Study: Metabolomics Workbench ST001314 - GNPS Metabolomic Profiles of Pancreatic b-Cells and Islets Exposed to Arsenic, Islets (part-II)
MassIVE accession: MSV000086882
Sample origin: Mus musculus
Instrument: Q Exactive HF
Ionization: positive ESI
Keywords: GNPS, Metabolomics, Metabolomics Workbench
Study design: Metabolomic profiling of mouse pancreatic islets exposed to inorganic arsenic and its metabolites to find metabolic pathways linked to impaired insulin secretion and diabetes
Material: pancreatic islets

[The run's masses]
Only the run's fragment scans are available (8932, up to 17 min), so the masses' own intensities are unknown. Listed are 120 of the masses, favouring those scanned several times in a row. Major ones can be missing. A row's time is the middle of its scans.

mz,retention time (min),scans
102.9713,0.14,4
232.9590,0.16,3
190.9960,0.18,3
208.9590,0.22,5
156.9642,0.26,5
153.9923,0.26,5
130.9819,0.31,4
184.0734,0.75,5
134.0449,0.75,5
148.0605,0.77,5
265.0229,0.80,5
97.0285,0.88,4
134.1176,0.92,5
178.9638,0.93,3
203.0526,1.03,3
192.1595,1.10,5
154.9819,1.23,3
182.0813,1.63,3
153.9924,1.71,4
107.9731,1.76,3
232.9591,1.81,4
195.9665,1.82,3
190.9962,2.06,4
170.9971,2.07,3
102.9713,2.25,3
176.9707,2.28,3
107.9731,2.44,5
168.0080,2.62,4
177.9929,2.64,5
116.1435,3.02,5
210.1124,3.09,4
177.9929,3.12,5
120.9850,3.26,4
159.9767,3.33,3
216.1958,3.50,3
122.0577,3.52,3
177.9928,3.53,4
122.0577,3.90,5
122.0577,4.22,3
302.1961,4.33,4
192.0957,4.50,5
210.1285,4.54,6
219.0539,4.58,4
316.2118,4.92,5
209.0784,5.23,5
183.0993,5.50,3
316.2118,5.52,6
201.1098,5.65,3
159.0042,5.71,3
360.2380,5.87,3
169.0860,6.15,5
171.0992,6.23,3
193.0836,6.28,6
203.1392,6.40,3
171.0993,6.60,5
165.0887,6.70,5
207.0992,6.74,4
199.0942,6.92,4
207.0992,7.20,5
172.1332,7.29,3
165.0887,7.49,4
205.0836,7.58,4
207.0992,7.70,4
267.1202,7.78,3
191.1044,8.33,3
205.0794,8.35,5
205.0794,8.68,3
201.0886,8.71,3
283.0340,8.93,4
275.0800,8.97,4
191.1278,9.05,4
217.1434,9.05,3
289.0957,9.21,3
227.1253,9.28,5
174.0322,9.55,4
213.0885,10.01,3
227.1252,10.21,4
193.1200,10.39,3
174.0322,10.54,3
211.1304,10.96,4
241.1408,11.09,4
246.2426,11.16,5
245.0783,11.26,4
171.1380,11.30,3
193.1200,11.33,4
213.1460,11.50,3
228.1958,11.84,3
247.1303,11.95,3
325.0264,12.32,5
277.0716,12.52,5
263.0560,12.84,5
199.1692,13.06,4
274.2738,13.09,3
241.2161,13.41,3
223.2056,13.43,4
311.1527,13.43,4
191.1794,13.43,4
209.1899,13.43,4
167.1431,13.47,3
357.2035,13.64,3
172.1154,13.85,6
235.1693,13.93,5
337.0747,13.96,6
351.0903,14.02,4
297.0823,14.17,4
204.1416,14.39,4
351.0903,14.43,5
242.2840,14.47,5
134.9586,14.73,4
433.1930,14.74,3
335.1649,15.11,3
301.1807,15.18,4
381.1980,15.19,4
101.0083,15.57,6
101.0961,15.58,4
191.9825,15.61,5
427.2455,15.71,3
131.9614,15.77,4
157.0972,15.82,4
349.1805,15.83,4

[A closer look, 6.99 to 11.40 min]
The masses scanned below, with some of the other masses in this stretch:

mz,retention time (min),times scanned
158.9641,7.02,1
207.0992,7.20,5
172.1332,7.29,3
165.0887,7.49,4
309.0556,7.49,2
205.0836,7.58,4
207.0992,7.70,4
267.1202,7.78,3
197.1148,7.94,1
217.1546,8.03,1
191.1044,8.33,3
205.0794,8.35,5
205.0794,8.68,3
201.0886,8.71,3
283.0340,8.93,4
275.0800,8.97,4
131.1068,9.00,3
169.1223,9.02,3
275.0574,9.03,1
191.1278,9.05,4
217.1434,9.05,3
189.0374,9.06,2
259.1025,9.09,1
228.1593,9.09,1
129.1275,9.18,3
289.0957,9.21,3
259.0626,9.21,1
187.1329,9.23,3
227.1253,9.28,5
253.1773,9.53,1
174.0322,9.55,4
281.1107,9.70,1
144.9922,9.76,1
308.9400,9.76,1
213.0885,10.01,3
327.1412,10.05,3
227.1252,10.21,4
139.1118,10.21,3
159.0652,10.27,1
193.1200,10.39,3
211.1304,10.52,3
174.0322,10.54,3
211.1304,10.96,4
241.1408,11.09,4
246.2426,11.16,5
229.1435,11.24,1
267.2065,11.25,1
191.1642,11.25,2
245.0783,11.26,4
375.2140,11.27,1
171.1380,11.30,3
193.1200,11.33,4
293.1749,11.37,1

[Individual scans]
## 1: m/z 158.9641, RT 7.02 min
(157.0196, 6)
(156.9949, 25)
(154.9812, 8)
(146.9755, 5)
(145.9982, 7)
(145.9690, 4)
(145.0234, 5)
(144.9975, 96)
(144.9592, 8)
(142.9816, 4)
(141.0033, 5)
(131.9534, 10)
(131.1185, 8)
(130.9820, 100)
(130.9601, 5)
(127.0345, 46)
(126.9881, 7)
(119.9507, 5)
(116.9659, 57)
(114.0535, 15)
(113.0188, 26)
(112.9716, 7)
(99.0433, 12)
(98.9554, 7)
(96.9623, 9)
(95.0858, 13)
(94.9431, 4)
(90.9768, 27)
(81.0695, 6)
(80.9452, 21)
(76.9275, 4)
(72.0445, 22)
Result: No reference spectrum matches. Formula: undetermined.

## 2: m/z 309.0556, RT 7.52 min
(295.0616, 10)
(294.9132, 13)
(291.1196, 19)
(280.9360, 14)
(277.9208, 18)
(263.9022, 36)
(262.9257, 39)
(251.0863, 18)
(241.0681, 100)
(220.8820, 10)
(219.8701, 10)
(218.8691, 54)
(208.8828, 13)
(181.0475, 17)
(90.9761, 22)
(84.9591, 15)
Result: Reads as inorganic or metal-containing ion.

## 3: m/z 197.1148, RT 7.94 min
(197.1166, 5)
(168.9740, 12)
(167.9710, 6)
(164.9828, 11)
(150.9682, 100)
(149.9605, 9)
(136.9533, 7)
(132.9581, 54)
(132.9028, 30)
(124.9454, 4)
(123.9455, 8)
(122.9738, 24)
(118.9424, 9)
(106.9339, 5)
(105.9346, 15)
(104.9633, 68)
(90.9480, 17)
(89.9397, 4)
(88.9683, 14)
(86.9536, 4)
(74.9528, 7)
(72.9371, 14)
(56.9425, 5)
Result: Reads as inorganic or metal-containing ion.

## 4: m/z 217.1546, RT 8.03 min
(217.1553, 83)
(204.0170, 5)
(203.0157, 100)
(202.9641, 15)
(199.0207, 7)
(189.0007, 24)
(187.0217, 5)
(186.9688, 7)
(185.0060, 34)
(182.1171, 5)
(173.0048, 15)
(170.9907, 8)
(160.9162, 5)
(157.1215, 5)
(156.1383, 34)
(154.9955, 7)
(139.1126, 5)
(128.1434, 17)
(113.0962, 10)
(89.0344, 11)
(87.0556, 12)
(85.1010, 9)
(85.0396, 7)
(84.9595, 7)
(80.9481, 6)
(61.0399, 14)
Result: Best ion formula, uncertain: C10H21N2O3+.

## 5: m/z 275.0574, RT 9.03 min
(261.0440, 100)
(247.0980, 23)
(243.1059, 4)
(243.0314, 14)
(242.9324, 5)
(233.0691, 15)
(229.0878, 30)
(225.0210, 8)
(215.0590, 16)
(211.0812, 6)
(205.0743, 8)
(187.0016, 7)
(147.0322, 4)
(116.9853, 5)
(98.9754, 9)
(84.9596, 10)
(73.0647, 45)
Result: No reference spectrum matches. Formula: undetermined. Precursor loses CH4O to 243.0314.

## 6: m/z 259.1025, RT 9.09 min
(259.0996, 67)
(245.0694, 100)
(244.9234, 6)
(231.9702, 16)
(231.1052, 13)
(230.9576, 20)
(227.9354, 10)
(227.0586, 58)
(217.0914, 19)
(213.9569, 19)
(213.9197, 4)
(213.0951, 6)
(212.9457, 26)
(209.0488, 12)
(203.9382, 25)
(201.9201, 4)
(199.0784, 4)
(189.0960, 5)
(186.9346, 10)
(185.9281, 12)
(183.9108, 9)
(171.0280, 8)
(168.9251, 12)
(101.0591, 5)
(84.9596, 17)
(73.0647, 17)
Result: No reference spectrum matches. Formula: undetermined. Precursor loses C2H2O to 217.0914.

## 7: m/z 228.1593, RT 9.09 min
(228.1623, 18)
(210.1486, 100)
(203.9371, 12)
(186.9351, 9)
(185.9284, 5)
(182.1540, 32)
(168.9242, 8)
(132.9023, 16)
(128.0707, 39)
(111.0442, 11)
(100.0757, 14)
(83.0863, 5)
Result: Best ion formula, uncertain: C12H22NO3+. Another ion of the same compound would help confirm this.
Assigned peaks:
83.0863: C6H11+
100.0757: C5H10NO+
111.0442: C6H7O2+
128.0707: C6H10NO2+
182.1540: C11H20NO+ (CH2O2 lost)
210.1486: C12H20NO2+ (H2O lost)

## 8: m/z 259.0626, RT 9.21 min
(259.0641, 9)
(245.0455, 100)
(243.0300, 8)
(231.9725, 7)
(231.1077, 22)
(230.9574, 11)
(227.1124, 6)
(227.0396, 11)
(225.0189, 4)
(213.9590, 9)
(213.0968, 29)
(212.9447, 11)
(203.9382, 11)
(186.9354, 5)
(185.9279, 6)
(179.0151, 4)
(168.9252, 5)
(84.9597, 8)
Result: Likely iron adduct ion: FeC7H22NO3Cl+.

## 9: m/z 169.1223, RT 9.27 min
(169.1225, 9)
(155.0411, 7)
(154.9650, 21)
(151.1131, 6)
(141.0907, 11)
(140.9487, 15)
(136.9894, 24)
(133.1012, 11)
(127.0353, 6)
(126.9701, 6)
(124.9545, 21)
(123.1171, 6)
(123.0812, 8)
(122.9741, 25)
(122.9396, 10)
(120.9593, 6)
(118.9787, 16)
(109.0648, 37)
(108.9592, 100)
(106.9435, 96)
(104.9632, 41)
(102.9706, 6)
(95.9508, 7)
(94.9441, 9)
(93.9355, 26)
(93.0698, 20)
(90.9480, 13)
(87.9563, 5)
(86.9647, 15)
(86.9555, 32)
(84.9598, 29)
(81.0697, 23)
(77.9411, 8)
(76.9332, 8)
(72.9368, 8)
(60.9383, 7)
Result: C10H17O2+; most likely C10H16O2 as [M+H]+. No structure assigned. Much of the strong signal is not assigned to this ion.

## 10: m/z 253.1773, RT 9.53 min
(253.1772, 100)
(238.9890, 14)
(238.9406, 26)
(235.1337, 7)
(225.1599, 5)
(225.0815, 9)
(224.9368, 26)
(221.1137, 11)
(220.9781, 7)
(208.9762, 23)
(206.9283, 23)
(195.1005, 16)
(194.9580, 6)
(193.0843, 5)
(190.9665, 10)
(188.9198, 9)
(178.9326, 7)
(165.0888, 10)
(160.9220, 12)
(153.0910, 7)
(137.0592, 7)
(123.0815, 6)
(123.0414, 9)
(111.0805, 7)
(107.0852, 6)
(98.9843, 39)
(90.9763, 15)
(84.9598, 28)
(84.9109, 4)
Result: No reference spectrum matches. Formula: undetermined.

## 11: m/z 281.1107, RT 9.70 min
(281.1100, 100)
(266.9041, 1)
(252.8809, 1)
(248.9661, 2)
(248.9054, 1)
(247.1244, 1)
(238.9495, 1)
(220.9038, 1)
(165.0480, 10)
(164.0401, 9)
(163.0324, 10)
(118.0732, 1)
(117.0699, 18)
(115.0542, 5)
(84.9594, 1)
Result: C17H17N2S+; most likely C17H16N2S as [M+H]+. No structure assigned.
Assigned peaks:
115.0542: C9H7+
117.0699: C9H9+
163.0324: C8H7N2S+
164.0401: C8H8N2S+•
165.0480: C8H9N2S+
281.1100: precursor

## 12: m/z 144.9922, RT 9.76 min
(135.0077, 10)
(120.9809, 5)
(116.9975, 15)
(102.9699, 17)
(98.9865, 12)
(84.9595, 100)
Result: Reads as inorganic or metal-containing ion.

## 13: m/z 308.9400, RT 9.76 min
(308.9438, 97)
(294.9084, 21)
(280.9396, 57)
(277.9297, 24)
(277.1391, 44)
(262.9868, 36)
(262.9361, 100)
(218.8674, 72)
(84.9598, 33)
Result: Reads as inorganic or metal-containing ion.

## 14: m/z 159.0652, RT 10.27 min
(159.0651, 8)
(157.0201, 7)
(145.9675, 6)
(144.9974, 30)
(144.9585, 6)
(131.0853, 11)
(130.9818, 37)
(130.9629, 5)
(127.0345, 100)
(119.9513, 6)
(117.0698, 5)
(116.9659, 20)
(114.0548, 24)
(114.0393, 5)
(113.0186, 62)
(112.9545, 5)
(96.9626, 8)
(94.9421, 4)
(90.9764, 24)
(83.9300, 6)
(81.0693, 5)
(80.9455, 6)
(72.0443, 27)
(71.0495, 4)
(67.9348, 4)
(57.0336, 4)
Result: Best ion formula, uncertain: C7H11O4+. This spectrum alone may not be enough to confirm it. Much of the strong signal is not assigned to this ion.

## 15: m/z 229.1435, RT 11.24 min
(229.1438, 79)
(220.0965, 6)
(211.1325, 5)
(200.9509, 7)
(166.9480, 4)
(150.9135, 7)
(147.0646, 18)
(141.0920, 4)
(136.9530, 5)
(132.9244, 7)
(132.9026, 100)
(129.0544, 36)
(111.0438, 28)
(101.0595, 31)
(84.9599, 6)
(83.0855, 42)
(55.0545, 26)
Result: Best ion formula, uncertain: C12H21O4+. This spectrum alone may not be enough to confirm it.
Chance of each structure for C12H20O4 [M+H]+:
1,8-dioxacyclotetradecane-2,7-dione, O=C1CCCCC(=O)OCCCCCCO1 (17%)
other (83%)
Assigned peaks:
55.0545: C4H7+
83.0855: C6H11+
101.0595: C5H9O2+
111.0438: C6H7O2+
129.0544: C6H9O3+
147.0646: C6H11O4+ (C6H10 lost)
211.1325: C12H19O3+ (H2O lost)
229.1438: precursor

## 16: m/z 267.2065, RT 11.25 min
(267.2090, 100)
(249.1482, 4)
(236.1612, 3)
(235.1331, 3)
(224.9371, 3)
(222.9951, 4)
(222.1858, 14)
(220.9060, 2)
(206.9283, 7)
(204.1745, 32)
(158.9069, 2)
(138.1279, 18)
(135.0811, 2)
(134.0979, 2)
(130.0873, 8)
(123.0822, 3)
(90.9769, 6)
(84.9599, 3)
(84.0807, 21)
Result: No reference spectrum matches. Tentative formulas, best first: C15H27N2O2+ 0.15. Precursor loses CH3NO to 222.1858.

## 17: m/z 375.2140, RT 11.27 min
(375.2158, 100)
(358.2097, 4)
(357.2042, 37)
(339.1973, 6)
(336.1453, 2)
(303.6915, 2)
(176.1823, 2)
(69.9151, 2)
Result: [M+Na]+ of C20H32O5; best candidate, uncertain: PGI2, CCCCCC(O)C=CC1C(O)CC2OC(=CCCCC(=O)O)CC21.
Chance of each structure for C20H32O5 [M+Na]+:
PGI2, CCCCCC(O)C=CC1C(O)CC2OC(=CCCCC(=O)O)CC21 (61%)
Prostaglandin E2, CCCCCC(O)C=CC1C(O)CC(=O)C1CC=CCCCC(=O)O (9%)
PGD2 (LMFA03010004), CCCCCC(O)C=CC1C(=O)CC(O)C1CC=CCCCC(=O)O (7%)
other (23%)
Assigned peaks:
357.2042: C20H30NaO4+ (H2O lost)
375.2158: precursor

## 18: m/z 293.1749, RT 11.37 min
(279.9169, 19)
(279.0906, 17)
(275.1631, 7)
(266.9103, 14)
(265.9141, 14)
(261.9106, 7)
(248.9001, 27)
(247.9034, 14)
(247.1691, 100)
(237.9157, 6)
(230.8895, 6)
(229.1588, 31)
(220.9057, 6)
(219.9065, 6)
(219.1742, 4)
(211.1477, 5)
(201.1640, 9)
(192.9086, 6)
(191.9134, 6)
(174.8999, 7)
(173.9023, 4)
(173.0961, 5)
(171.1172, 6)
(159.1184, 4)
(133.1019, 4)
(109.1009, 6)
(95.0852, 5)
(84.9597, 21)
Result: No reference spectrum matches. Tentative formulas, best first: C17H25O4+ 0.88. If right, neutral C17H24O4, [M+H]+. If C17H25O4+: fragments: 275.1631 C17H23O3+, 247.1691 C16H23O2+, 229.1588 C16H21O+, 219.1742 C15H23O+, 211.1477 C16H19+, 201.1640 C15H21+, 173.0961 C12H13O+, 171.1172 C13H15+, 133.1019 C10H13+, 109.1009 C8H13+, 95.0852 C7H11+. Precursor loses CH2O2 to 247.1691, CH2O2 + H2O to 229.1588.

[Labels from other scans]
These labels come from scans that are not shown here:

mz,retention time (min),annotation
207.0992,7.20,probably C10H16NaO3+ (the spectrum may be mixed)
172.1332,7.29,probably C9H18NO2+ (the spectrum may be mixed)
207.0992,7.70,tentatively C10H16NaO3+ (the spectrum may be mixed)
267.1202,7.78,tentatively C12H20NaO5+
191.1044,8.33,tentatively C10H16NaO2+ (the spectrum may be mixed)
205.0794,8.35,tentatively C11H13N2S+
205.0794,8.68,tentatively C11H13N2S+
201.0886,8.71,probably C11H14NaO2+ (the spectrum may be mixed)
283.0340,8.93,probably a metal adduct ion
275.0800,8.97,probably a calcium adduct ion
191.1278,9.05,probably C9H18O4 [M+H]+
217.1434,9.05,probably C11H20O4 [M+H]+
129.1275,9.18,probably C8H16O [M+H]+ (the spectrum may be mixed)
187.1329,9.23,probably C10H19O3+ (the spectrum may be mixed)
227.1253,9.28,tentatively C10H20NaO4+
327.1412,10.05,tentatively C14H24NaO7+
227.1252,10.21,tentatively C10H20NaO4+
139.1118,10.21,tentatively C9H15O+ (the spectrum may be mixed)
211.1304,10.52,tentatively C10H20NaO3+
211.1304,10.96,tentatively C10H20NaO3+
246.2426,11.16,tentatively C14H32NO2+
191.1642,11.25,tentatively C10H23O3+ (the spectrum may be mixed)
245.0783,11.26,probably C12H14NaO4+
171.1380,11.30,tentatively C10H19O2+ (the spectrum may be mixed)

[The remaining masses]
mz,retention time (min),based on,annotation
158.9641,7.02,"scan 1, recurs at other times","unknown (perhaps background, or a peak's tail)"
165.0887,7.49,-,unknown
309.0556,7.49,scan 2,probably an inorganic or metal-containing ion
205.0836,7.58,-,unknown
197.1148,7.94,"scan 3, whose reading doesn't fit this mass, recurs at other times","unknown (perhaps background, or a peak's tail)"
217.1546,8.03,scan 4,tentatively C10H21N2O3+
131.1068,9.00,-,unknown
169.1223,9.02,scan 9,probably C10H16O2 [M+H]+ (the spectrum may be mixed)
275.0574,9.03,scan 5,unknown
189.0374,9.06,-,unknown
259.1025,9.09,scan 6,unknown
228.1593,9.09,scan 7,tentatively C12H22NO3+
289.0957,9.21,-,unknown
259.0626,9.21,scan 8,probably an iron adduct ion
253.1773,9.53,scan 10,unknown
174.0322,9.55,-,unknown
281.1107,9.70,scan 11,probably C17H16N2S [M+H]+
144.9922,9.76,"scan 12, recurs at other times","probably an inorganic or metal-containing ion (perhaps background, or a peak's tail)"
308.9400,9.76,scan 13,probably an inorganic or metal-containing ion
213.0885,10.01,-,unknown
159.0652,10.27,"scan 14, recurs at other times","tentatively C7H11O4+ (the spectrum may be mixed) (perhaps background, or a peak's tail)"
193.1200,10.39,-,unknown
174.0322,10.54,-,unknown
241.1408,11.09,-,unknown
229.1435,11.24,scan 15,tentatively C12H21O4+
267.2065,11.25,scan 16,unknown
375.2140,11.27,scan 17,"tentatively PGI2, C20H32O5 [M+Na]+"
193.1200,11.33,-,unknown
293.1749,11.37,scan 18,unknown